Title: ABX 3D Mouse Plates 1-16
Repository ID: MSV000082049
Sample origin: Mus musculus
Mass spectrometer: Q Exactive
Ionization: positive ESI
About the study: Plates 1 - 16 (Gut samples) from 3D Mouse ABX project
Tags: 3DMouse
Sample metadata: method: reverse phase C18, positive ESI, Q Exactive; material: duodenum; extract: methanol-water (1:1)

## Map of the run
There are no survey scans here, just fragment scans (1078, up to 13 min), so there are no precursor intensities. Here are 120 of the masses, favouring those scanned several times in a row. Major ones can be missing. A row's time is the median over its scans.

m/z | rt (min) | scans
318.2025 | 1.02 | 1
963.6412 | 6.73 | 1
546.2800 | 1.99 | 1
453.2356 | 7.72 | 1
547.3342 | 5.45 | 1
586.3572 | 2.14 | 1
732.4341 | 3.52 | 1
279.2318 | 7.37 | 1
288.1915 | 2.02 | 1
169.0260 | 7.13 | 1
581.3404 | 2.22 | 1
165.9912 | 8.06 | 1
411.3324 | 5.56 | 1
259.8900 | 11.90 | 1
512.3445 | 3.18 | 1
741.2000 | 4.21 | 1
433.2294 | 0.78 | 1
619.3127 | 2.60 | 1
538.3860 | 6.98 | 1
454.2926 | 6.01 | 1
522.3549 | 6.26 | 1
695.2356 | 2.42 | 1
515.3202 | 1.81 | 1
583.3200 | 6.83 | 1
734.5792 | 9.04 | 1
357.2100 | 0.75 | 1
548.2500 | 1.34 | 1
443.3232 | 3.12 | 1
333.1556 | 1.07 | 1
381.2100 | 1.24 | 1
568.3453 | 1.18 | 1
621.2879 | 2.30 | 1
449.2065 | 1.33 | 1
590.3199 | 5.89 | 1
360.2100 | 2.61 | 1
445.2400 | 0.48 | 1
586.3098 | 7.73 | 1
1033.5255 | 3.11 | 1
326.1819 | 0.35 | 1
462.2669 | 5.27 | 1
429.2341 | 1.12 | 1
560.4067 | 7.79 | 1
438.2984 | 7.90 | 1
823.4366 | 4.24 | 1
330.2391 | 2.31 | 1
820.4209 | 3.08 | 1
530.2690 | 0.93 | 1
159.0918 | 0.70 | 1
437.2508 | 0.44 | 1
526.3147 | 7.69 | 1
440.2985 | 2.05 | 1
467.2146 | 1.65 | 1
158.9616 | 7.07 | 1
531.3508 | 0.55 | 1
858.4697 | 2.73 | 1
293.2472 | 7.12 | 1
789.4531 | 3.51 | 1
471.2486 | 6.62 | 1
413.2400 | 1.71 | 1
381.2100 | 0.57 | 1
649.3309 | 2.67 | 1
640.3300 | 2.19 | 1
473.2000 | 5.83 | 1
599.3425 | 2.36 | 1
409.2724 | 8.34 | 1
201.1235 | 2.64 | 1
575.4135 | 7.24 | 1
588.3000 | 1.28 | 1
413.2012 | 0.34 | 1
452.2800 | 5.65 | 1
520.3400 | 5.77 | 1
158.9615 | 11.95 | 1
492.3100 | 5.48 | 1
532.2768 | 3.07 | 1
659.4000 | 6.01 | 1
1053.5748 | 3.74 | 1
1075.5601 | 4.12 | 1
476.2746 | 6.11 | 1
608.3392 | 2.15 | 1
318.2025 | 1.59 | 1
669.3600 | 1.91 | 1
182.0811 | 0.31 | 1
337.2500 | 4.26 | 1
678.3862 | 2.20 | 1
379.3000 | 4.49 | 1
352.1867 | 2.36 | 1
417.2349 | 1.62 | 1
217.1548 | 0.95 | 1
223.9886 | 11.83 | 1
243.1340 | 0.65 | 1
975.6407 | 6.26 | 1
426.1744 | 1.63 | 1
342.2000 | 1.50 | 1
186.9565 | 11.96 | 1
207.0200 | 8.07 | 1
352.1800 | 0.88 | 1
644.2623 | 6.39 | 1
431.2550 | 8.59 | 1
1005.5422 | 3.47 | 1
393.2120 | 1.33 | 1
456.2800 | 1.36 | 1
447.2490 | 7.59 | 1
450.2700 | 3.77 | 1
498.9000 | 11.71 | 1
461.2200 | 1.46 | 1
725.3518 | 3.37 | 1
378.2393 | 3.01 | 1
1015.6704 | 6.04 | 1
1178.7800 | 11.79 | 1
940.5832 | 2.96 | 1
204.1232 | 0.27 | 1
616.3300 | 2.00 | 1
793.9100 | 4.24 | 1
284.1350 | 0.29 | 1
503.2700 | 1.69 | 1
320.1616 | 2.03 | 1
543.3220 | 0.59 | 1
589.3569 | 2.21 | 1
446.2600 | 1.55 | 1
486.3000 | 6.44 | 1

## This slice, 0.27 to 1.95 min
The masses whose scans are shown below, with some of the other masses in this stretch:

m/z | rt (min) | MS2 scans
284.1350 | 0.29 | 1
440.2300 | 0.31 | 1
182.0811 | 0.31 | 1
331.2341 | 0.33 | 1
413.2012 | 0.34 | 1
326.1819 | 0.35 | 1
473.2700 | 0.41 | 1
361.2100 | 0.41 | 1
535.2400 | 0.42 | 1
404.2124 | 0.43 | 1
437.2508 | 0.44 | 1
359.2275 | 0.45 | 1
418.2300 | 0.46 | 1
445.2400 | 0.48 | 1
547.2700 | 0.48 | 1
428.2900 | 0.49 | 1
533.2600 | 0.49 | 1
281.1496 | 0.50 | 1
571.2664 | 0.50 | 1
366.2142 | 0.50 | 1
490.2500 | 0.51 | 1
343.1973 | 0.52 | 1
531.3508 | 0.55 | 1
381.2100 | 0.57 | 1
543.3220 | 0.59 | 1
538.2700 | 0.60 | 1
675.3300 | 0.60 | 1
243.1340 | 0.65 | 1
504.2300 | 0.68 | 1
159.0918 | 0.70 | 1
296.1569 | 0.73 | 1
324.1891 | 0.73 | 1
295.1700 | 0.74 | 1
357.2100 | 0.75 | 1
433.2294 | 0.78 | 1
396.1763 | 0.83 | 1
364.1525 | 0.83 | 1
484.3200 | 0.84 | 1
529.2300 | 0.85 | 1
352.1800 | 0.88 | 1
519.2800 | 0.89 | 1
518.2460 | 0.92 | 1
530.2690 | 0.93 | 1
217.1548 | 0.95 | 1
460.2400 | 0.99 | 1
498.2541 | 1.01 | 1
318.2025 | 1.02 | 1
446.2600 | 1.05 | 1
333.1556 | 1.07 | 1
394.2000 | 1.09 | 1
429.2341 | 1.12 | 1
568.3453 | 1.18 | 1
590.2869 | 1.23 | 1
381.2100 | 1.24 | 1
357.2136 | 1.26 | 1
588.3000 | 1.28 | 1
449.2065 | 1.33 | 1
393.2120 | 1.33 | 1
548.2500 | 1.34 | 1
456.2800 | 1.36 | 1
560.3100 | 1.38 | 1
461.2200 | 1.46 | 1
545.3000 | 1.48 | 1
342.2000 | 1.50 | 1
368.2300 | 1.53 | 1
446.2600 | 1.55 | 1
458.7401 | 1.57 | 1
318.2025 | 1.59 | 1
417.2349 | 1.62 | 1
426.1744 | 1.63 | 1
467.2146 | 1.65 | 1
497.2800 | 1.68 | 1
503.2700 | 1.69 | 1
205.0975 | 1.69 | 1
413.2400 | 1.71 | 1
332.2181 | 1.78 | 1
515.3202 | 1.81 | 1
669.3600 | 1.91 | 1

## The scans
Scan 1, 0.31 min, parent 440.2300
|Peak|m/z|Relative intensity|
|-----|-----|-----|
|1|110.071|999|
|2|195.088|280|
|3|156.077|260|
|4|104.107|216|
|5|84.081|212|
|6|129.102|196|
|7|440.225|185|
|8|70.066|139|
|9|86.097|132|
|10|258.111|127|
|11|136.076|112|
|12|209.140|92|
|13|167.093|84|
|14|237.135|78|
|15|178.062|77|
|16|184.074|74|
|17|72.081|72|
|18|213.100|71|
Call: Fragments with one fitting formula: 156.077 C6H10N3O2+, 110.071 C5H8N3+, 104.107 C5H14NO+, 84.081 C5H10N+, 70.066 C4H8N+. Commonly read as 110.071 (histidine immonium), 104.107 (choline), 84.081 (lysine or pipecolate immonium), though other structures fit. Formula candidates: C23H30N5O4+ 0.22.

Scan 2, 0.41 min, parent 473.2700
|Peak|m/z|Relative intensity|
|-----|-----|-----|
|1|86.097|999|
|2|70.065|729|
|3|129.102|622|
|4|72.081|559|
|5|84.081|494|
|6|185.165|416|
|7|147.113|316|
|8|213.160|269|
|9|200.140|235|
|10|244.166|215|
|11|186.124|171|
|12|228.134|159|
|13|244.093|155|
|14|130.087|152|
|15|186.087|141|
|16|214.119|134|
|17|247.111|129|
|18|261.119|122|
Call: Best ion formula, uncertain: C20H37N6O7+.

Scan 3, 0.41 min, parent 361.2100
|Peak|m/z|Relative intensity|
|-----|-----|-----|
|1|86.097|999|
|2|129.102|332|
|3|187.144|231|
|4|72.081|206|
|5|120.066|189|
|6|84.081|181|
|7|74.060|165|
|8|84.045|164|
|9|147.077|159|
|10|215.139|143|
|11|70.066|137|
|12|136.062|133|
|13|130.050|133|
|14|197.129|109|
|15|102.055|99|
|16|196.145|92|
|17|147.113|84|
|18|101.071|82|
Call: Peaks explained: 187.144 C9H19N2O2+, 86.097 C5H12N+. Tentatively Leu-Gln-Thr, CC(C)CC(N)C(=O)NC(CCC(N)=O)C(=O)NC(C(=O)O)C(C)O or a related isomer (C15H28N4O6, [M+H]+).
Possible structures for C15H28N4O6 [M+H]+ (probability): Leu-Gln-Thr, CC(C)CC(N)C(=O)NC(CCC(N)=O)C(=O)NC(C(=O)O)C(C)O: 33%; Leu-Thr-Gln, CC(C)CC(N)C(=O)NC(C(=O)NC(CCC(N)=O)C(=O)O)C(C)O: 5%; Ile-Gln-Thr, CCC(C)C(N)C(=O)NC(CCC(N)=O)C(=O)NC(C(=O)O)C(C)O: 5%; other: 57%

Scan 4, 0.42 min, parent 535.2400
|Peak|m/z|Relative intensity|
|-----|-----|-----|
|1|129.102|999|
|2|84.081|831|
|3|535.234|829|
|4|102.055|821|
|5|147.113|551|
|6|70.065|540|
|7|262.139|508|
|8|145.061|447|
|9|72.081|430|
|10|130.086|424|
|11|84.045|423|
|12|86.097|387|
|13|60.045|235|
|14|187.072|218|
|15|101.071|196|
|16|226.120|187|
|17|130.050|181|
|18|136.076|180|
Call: Fragments with one fitting formula: 147.113 C6H15N2O2+, 145.061 C5H9N2O3+, 102.055 C4H8NO2+, 84.081 C5H10N+, 70.065 C4H8N+. Commonly read as 84.081 (lysine or pipecolate immonium), 70.065 (proline immonium), though other structures fit. Formula candidates: C25H35N4O9+ 0.09.

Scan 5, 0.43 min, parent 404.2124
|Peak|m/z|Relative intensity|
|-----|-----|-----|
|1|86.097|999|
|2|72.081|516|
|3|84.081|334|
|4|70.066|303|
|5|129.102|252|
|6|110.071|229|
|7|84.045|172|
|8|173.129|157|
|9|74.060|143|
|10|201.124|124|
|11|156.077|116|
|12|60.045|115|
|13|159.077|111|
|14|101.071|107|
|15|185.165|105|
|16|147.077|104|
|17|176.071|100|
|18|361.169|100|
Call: Best ion formula, uncertain: C16H30N5O7+. This scan alone may not settle the call.
Possible structures for C16H29N5O7 [M+H]+ (probability): CC(NC(=O)C(N)C(C)C)C(=O)NC(CCC(N)=O)C(=O)NC(CO)C(=O)O: 7%; CC(NC(=O)C(N)CCC(N)=O)C(=O)NC(C(=O)NC(CO)C(=O)O)C(C)C (in silico): 3%; other: 90%

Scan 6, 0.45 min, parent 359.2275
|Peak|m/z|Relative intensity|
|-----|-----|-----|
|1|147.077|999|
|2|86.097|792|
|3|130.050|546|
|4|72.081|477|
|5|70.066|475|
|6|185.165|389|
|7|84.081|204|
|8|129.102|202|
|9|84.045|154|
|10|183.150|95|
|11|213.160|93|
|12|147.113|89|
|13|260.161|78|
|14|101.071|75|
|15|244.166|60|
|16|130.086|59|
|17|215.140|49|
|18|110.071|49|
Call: Fragment formulas: 185.165 C10H21N2O+, 147.077 C5H11N2O3+, 130.050 C5H8NO3+, 86.097 C5H12N+, 72.081 C4H10N+, 70.066 C4H8N+. Tentatively Leu-Val-Gln, CC(C)CC(N)C(=O)NC(C(=O)NC(CCC(N)=O)C(=O)O)C(C)C or a related isomer (C16H30N4O5, [M+H]+). Likely class: Polypeptides.

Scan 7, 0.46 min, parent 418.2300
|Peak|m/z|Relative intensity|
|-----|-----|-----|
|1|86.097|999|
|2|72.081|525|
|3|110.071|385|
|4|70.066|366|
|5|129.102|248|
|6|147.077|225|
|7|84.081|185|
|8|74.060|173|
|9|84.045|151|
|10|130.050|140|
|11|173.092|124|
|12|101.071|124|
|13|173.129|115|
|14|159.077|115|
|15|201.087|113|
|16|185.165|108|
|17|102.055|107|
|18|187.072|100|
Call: Best ion formula, uncertain: C17H32N5O7+. This scan alone may not settle the call.

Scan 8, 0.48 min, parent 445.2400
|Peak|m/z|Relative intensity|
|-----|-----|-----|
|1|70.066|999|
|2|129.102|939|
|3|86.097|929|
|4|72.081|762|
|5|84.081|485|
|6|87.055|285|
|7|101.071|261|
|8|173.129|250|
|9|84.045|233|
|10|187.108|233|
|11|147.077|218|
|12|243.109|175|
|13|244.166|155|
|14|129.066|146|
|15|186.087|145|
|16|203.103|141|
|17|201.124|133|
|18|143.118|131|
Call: Ion C18H33N6O7+, likely [M+H]+ of C18H32N6O7; structure open. This scan alone may not settle the call.
Possible structures for C18H32N6O7 [M+H]+ (probability): CC(N)C(=O)NC(CC(N)=O)C(=O)NC(C(=O)NC(C)C(=O)NC(C)C(=O)O)C(C)C (in silico): 12%; other: 88%

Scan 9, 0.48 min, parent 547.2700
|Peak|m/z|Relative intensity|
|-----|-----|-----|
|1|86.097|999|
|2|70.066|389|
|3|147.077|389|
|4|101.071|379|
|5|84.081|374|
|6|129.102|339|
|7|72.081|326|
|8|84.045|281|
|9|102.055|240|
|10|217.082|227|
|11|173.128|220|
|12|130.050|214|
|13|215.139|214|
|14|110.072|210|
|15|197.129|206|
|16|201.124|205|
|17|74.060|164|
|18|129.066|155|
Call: Ion C22H39N6O10+, likely [M+H]+ of C22H38N6O10; structure open. This scan alone may not settle the call.

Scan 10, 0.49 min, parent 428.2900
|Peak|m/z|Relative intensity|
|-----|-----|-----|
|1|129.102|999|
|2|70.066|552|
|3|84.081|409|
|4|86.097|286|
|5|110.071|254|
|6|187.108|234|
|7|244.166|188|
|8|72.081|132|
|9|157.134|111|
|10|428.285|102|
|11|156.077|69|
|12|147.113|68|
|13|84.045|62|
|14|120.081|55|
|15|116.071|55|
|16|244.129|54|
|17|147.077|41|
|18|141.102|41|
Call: Fragments with one fitting formula: 110.071 C5H8N3+, 86.097 C5H12N+, 84.081 C5H10N+, 72.081 C4H10N+, 70.066 C4H8N+. Commonly read as 110.071 (histidine immonium), 86.097 (leucine or isoleucine immonium), 84.081 (lysine or pipecolate immonium), though other structures fit. Formula candidates: C25H38N3O3+ 0.13.

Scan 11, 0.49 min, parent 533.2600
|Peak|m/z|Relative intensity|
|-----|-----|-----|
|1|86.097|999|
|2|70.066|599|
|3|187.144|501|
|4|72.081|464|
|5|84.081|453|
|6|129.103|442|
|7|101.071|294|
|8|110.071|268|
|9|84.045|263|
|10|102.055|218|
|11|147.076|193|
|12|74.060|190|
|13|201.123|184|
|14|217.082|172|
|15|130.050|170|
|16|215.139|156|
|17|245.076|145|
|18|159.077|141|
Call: Tentatively H-Thr-Phe-OH, CC(O)C(N)C(=O)NC(Cc1ccccc1)C(=O)O or a related isomer (C13H18N2O4, [2M+H]+). This ion alone may not settle the call.

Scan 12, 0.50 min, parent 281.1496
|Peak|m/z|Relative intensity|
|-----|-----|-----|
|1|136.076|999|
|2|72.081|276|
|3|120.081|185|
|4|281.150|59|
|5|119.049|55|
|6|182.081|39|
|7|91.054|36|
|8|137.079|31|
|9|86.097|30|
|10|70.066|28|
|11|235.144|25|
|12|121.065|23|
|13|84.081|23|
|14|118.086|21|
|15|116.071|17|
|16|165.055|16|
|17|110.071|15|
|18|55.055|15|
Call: Assigned ions: 136.076 C8H10NO+, 120.081 C8H10N+, 72.081 C4H10N+. Tentatively Val-Tyr, CC(C)C(N)C(=O)NC(Cc1ccc(O)cc1)C(=O)O or a related isomer (C14H20N2O4, [M+H]+). Likely class: Carboxylic acids and derivatives.
Possible structures for C14H20N2O4 [M+H]+ (probability): Val-Tyr, CC(C)C(N)C(=O)NC(Cc1ccc(O)cc1)C(=O)O: 22%; Tyrosyl-Valine, CC(C)C(NC(=O)C(N)Cc1ccc(O)cc1)C(=O)O: 5%; other: 73%

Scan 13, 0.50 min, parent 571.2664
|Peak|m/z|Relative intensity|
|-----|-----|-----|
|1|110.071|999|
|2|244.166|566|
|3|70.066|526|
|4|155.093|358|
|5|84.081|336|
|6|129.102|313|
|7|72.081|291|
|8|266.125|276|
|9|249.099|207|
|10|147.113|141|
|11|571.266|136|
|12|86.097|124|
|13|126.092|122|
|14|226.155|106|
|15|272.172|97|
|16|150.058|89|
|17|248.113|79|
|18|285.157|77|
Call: Likely CSCCC(NC(=O)C(NC(=O)CNC(=O)C(CCC(N)=O)NC(=O)C(N)Cc1cnc[nH]1)C(C)C)C(=O)O or a close isomer (C23H38N8O7S, [M+H]+).

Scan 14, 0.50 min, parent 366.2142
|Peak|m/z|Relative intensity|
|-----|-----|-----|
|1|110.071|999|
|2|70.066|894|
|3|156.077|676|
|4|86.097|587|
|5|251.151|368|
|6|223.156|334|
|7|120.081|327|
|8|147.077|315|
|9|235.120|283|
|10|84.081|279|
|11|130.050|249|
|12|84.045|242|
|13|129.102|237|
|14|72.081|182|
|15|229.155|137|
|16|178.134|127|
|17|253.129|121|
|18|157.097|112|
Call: Ion C17H28N5O4+, likely [M+H]+ of C17H27N5O4; structure open.
Possible structures for C17H27N5O4 [M+H]+ (probability): CC(C)CC(N)C(=O)NC(Cc1cnc[nH]1)C(=O)N1CCCC1C(=O)O: 8%; CCC(C)C(N)C(=O)NC(Cc1cnc[nH]1)C(=O)N1CCCC1C(=O)O: 6%; other: 86%

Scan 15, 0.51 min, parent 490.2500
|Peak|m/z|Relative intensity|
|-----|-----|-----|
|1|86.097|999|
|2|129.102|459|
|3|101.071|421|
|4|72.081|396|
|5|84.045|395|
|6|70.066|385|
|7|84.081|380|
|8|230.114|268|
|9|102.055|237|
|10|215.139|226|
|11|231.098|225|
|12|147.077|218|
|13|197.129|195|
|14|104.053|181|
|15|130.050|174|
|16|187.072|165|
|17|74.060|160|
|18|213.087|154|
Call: Best ion formula, uncertain: C20H36N5O9+. This scan alone may not settle the call.

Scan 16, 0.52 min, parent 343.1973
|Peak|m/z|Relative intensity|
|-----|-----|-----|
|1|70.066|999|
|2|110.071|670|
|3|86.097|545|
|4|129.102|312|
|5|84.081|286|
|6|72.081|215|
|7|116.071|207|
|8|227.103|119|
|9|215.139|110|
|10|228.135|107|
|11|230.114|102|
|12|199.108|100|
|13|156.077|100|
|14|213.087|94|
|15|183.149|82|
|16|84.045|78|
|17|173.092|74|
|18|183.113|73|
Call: Fragment formulas: 110.071 C5H8N3+, 86.097 C5H12N+, 70.066 C4H8N+. Tentatively Leu-Asn-Pro, CC(C)CC(N)C(=O)NC(CC(N)=O)C(=O)N1CCCC1C(=O)O or a related isomer (C15H26N4O5, [M+H]+).
Possible structures for C15H26N4O5 [M+H]+ (probability): Leu-Asn-Pro, CC(C)CC(N)C(=O)NC(CC(N)=O)C(=O)N1CCCC1C(=O)O: 38%; Ile-Asn-Pro, CCC(C)C(N)C(=O)NC(CC(N)=O)C(=O)N1CCCC1C(=O)O: 7%; other: 55%

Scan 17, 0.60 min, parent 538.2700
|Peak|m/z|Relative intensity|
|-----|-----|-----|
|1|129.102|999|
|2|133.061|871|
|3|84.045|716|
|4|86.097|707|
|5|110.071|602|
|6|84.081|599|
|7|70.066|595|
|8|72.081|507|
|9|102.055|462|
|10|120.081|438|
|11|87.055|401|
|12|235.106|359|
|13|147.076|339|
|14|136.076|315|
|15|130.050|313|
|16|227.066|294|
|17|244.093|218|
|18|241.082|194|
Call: Fragments with one fitting formula: 110.071 C5H8N3+, 86.097 C5H12N+, 84.081 C5H10N+, 84.045 C4H6NO+, 70.066 C4H8N+. Commonly read as 110.071 (histidine immonium), 86.097 (leucine or isoleucine immonium), 84.081 (lysine or pipecolate immonium), though other structures fit.

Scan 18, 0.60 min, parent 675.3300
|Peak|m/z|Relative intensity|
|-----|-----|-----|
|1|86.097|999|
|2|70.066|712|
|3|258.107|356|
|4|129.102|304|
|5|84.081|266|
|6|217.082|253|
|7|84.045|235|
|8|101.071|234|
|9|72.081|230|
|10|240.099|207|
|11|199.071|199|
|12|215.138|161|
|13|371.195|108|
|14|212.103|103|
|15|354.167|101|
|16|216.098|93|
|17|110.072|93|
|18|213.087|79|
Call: Fragments with one fitting formula: 101.071 C4H9N2O+, 86.097 C5H12N+, 84.081 C5H10N+, 84.045 C4H6NO+, 70.066 C4H8N+. Commonly read as 86.097 (leucine or isoleucine immonium), 84.081 (lysine or pipecolate immonium), 84.045 (glutamate or glutamine fragment), though other structures fit.

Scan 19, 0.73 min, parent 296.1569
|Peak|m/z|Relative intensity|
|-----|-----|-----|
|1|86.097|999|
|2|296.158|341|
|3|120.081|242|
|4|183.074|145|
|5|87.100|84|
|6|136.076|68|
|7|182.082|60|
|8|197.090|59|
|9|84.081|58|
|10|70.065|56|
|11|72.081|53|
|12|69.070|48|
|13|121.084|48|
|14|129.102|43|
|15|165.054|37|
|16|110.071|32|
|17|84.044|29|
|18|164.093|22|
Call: Best ion formula, uncertain: C12H23N3NaO4+. This ion alone may not settle the call.

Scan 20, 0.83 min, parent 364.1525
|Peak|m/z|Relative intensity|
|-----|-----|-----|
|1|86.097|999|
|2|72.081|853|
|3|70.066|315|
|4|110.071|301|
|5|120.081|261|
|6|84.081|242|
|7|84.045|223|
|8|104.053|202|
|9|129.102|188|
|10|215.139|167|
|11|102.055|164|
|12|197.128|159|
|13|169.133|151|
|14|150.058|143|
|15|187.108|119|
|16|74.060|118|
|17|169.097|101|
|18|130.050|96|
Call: Ion C14H26N3O6S+, likely [M+H]+ of C14H25N3O6S; structure open. This scan alone may not settle the call.

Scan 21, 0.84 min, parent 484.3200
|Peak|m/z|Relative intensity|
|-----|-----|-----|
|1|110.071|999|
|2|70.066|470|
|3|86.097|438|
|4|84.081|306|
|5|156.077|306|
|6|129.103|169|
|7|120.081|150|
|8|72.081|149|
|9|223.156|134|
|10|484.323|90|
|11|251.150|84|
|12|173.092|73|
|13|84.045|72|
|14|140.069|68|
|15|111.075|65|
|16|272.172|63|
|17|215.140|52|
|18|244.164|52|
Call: Fragments with one fitting formula: 120.081 C8H10N+, 110.071 C5H8N3+, 86.097 C5H12N+, 84.081 C5H10N+, 70.066 C4H8N+. Commonly read as 110.071 (histidine immonium), 86.097 (leucine or isoleucine immonium), 84.081 (lysine or pipecolate immonium), though other structures fit.

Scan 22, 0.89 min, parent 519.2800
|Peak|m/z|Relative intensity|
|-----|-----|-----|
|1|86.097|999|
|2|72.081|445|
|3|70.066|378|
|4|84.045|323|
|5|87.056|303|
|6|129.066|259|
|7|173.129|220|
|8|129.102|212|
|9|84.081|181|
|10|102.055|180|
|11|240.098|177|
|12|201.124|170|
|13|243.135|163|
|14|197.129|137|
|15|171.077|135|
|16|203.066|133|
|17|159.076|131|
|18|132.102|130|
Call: Fragments with one fitting formula: 87.056 C3H7N2O+, 86.097 C5H12N+, 84.045 C4H6NO+, 72.081 C4H10N+, 70.066 C4H8N+. Commonly read as 86.097 (leucine or isoleucine immonium), 84.045 (glutamate or glutamine fragment), 70.066 (proline immonium), though other structures fit.

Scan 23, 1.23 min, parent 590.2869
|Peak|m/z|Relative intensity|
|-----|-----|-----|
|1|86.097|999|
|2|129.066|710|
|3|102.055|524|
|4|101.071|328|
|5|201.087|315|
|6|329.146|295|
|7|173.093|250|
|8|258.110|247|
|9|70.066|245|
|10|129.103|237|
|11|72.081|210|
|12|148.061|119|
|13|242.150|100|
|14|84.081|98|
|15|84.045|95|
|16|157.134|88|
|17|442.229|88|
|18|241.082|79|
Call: Best ion formula, uncertain: C24H41N6O11+. The selected precursor is its M+1 isotope peak.

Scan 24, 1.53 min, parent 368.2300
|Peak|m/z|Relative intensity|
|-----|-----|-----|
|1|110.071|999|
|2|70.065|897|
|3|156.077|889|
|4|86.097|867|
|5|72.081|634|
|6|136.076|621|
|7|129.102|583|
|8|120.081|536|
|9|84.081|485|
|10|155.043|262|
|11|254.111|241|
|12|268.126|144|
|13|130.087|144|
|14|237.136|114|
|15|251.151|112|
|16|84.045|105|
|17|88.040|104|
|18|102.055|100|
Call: Best ion formula, uncertain: C17H30N5O4+. This ion alone may not settle the call.

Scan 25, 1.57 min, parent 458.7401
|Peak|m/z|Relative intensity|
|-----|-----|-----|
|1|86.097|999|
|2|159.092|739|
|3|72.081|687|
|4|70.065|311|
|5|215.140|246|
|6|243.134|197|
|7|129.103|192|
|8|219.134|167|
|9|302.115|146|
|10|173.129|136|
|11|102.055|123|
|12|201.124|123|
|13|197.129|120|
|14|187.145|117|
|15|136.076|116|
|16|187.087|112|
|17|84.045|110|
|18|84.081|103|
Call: Fragments with one fitting formula: 159.092 C10H11N2+, 102.055 C4H8NO2+, 86.097 C5H12N+, 72.081 C4H10N+, 70.065 C4H8N+. Commonly read as 159.092 (tryptophan immonium), 86.097 (leucine or isoleucine immonium), 70.065 (proline immonium), though other structures fit.

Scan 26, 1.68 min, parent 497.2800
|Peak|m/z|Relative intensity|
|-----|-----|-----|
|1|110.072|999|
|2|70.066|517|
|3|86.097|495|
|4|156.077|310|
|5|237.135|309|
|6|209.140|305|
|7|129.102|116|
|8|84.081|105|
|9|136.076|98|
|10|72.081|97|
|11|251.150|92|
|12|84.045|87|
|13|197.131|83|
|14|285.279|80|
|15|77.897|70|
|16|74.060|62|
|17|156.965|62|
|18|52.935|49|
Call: Fragments with one fitting formula: 136.076 C8H10NO+, 110.072 C5H8N3+, 86.097 C5H12N+, 84.081 C5H10N+, 70.066 C4H8N+. Commonly read as 110.072 (histidine immonium), 86.097 (leucine or isoleucine immonium), 70.066 (proline immonium), though other structures fit.

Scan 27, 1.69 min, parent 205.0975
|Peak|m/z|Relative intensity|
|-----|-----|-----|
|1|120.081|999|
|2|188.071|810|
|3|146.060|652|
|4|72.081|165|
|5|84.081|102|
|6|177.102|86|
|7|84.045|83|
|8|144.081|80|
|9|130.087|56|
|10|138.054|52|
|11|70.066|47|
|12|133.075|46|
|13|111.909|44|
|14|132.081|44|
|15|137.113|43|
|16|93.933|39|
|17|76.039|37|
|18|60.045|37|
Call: Mass differences fit NH3 to 188.071. Peaks explained: 188.071 C11H10NO2+, 177.102 C10H13N2O+, 146.060 C9H8NO+, 120.081 C8H10N+, 84.081 C5H10N+, 84.045 C4H6NO+. [M+H]+ of C11H12N2O2, probably Tryptophan, NC(Cc1c[nH]c2ccccc12)C(=O)O. Likely class: Indoles and derivatives.
Possible structures for C11H12N2O2 [M+H]+ (probability): Tryptophan, NC(Cc1c[nH]c2ccccc12)C(=O)O: 90%; other: 10%

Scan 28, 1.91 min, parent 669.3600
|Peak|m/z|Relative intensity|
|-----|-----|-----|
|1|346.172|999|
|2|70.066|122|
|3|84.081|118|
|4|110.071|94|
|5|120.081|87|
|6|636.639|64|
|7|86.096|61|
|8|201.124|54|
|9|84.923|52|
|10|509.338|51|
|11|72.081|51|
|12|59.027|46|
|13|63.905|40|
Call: Fragments with one fitting formula: 120.081 C8H10N+, 110.071 C5H8N3+, 86.096 C5H12N+, 84.081 C5H10N+, 70.066 C4H8N+. Formula candidates: C33H53N2O12+ 0.15.

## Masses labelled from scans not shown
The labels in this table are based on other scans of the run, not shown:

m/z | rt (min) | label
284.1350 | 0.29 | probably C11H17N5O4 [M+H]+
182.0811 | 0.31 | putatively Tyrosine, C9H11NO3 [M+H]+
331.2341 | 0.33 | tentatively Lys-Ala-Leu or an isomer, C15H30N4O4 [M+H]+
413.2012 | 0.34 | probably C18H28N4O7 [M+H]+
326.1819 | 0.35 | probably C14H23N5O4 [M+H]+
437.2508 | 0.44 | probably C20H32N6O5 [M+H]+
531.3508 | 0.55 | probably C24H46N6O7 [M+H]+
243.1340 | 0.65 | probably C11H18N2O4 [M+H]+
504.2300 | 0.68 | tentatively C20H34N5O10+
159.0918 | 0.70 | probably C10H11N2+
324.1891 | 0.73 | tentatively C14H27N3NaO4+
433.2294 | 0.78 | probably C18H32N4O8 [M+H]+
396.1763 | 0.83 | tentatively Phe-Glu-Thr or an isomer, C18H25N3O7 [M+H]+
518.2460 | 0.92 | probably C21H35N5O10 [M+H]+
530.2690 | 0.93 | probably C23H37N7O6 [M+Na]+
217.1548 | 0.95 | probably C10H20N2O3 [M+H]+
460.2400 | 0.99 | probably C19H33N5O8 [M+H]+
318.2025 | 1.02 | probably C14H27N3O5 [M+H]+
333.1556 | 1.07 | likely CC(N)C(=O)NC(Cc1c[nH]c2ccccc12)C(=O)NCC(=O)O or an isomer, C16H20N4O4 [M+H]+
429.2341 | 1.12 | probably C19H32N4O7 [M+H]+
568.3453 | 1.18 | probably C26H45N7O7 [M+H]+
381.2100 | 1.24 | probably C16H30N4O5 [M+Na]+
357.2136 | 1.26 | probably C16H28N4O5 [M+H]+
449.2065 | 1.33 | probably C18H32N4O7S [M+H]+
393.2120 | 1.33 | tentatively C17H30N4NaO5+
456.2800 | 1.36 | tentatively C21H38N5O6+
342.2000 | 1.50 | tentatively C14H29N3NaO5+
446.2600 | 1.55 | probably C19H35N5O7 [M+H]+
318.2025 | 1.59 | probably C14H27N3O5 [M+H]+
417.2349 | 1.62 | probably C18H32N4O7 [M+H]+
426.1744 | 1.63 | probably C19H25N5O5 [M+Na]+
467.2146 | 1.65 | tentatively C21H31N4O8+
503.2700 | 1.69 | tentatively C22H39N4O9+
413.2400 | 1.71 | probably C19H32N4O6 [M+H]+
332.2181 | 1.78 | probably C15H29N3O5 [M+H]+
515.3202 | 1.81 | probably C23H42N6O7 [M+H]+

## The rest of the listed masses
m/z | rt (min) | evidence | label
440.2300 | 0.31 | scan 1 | unassigned
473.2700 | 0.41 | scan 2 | tentatively C20H37N6O7+
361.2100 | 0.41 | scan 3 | tentatively Leu-Gln-Thr or an isomer, C15H28N4O6 [M+H]+
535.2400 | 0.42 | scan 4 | unassigned
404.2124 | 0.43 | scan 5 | tentatively C16H30N5O7+
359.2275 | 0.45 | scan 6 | tentatively Leu-Val-Gln or an isomer, C16H30N4O5 [M+H]+
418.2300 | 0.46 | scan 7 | tentatively C17H32N5O7+
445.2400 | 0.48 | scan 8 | probably C18H32N6O7 [M+H]+
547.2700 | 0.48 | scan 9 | probably C22H38N6O10 [M+H]+
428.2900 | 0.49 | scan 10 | unassigned
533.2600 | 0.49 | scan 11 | tentatively H-Thr-Phe-OH or an isomer, C13H18N2O4 [2M+H]+
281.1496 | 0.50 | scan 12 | tentatively Val-Tyr or an isomer, C14H20N2O4 [M+H]+
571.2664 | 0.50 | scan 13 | likely CSCCC(NC(=O)C(NC(=O)CNC(=O)C(CCC(N)=O)NC(=O)C(N)Cc1cnc[nH]1)C(C)C)C(=O)O or an isomer, C23H38N8O7S [M+H]+
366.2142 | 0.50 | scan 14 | probably C17H27N5O4 [M+H]+
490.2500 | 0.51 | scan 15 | tentatively C20H36N5O9+
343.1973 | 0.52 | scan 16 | tentatively Leu-Asn-Pro or an isomer, C15H26N4O5 [M+H]+
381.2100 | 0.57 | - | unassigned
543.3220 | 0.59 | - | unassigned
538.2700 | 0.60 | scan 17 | unassigned
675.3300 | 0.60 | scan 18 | unassigned
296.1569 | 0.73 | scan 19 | tentatively C12H23N3NaO4+
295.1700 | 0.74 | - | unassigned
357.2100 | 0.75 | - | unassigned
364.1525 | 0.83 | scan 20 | probably C14H25N3O6S [M+H]+
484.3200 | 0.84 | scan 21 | unassigned
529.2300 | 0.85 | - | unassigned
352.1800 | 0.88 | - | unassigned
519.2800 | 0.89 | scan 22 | unassigned
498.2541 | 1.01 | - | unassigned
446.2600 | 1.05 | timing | probably [M+NH4]+ of the molecule that gives 429.2341 (C19H32N4O7)
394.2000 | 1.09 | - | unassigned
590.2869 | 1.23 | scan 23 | perhaps an isotope peak of C24H41N6O11+
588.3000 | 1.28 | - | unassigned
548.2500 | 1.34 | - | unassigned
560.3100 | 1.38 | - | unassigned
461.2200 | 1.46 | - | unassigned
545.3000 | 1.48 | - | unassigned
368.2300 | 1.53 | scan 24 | tentatively C17H30N5O4+
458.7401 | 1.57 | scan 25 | unassigned
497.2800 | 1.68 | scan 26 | unassigned
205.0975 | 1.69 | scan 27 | likely Tryptophan, C11H12N2O2 [M+H]+
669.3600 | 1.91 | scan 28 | unassigned

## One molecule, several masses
- At 1.12 min, 2 masses probably come from one molecule, C19H32N4O7: 429.2341 [M+H]+ and 446.2600 [M+NH4]+.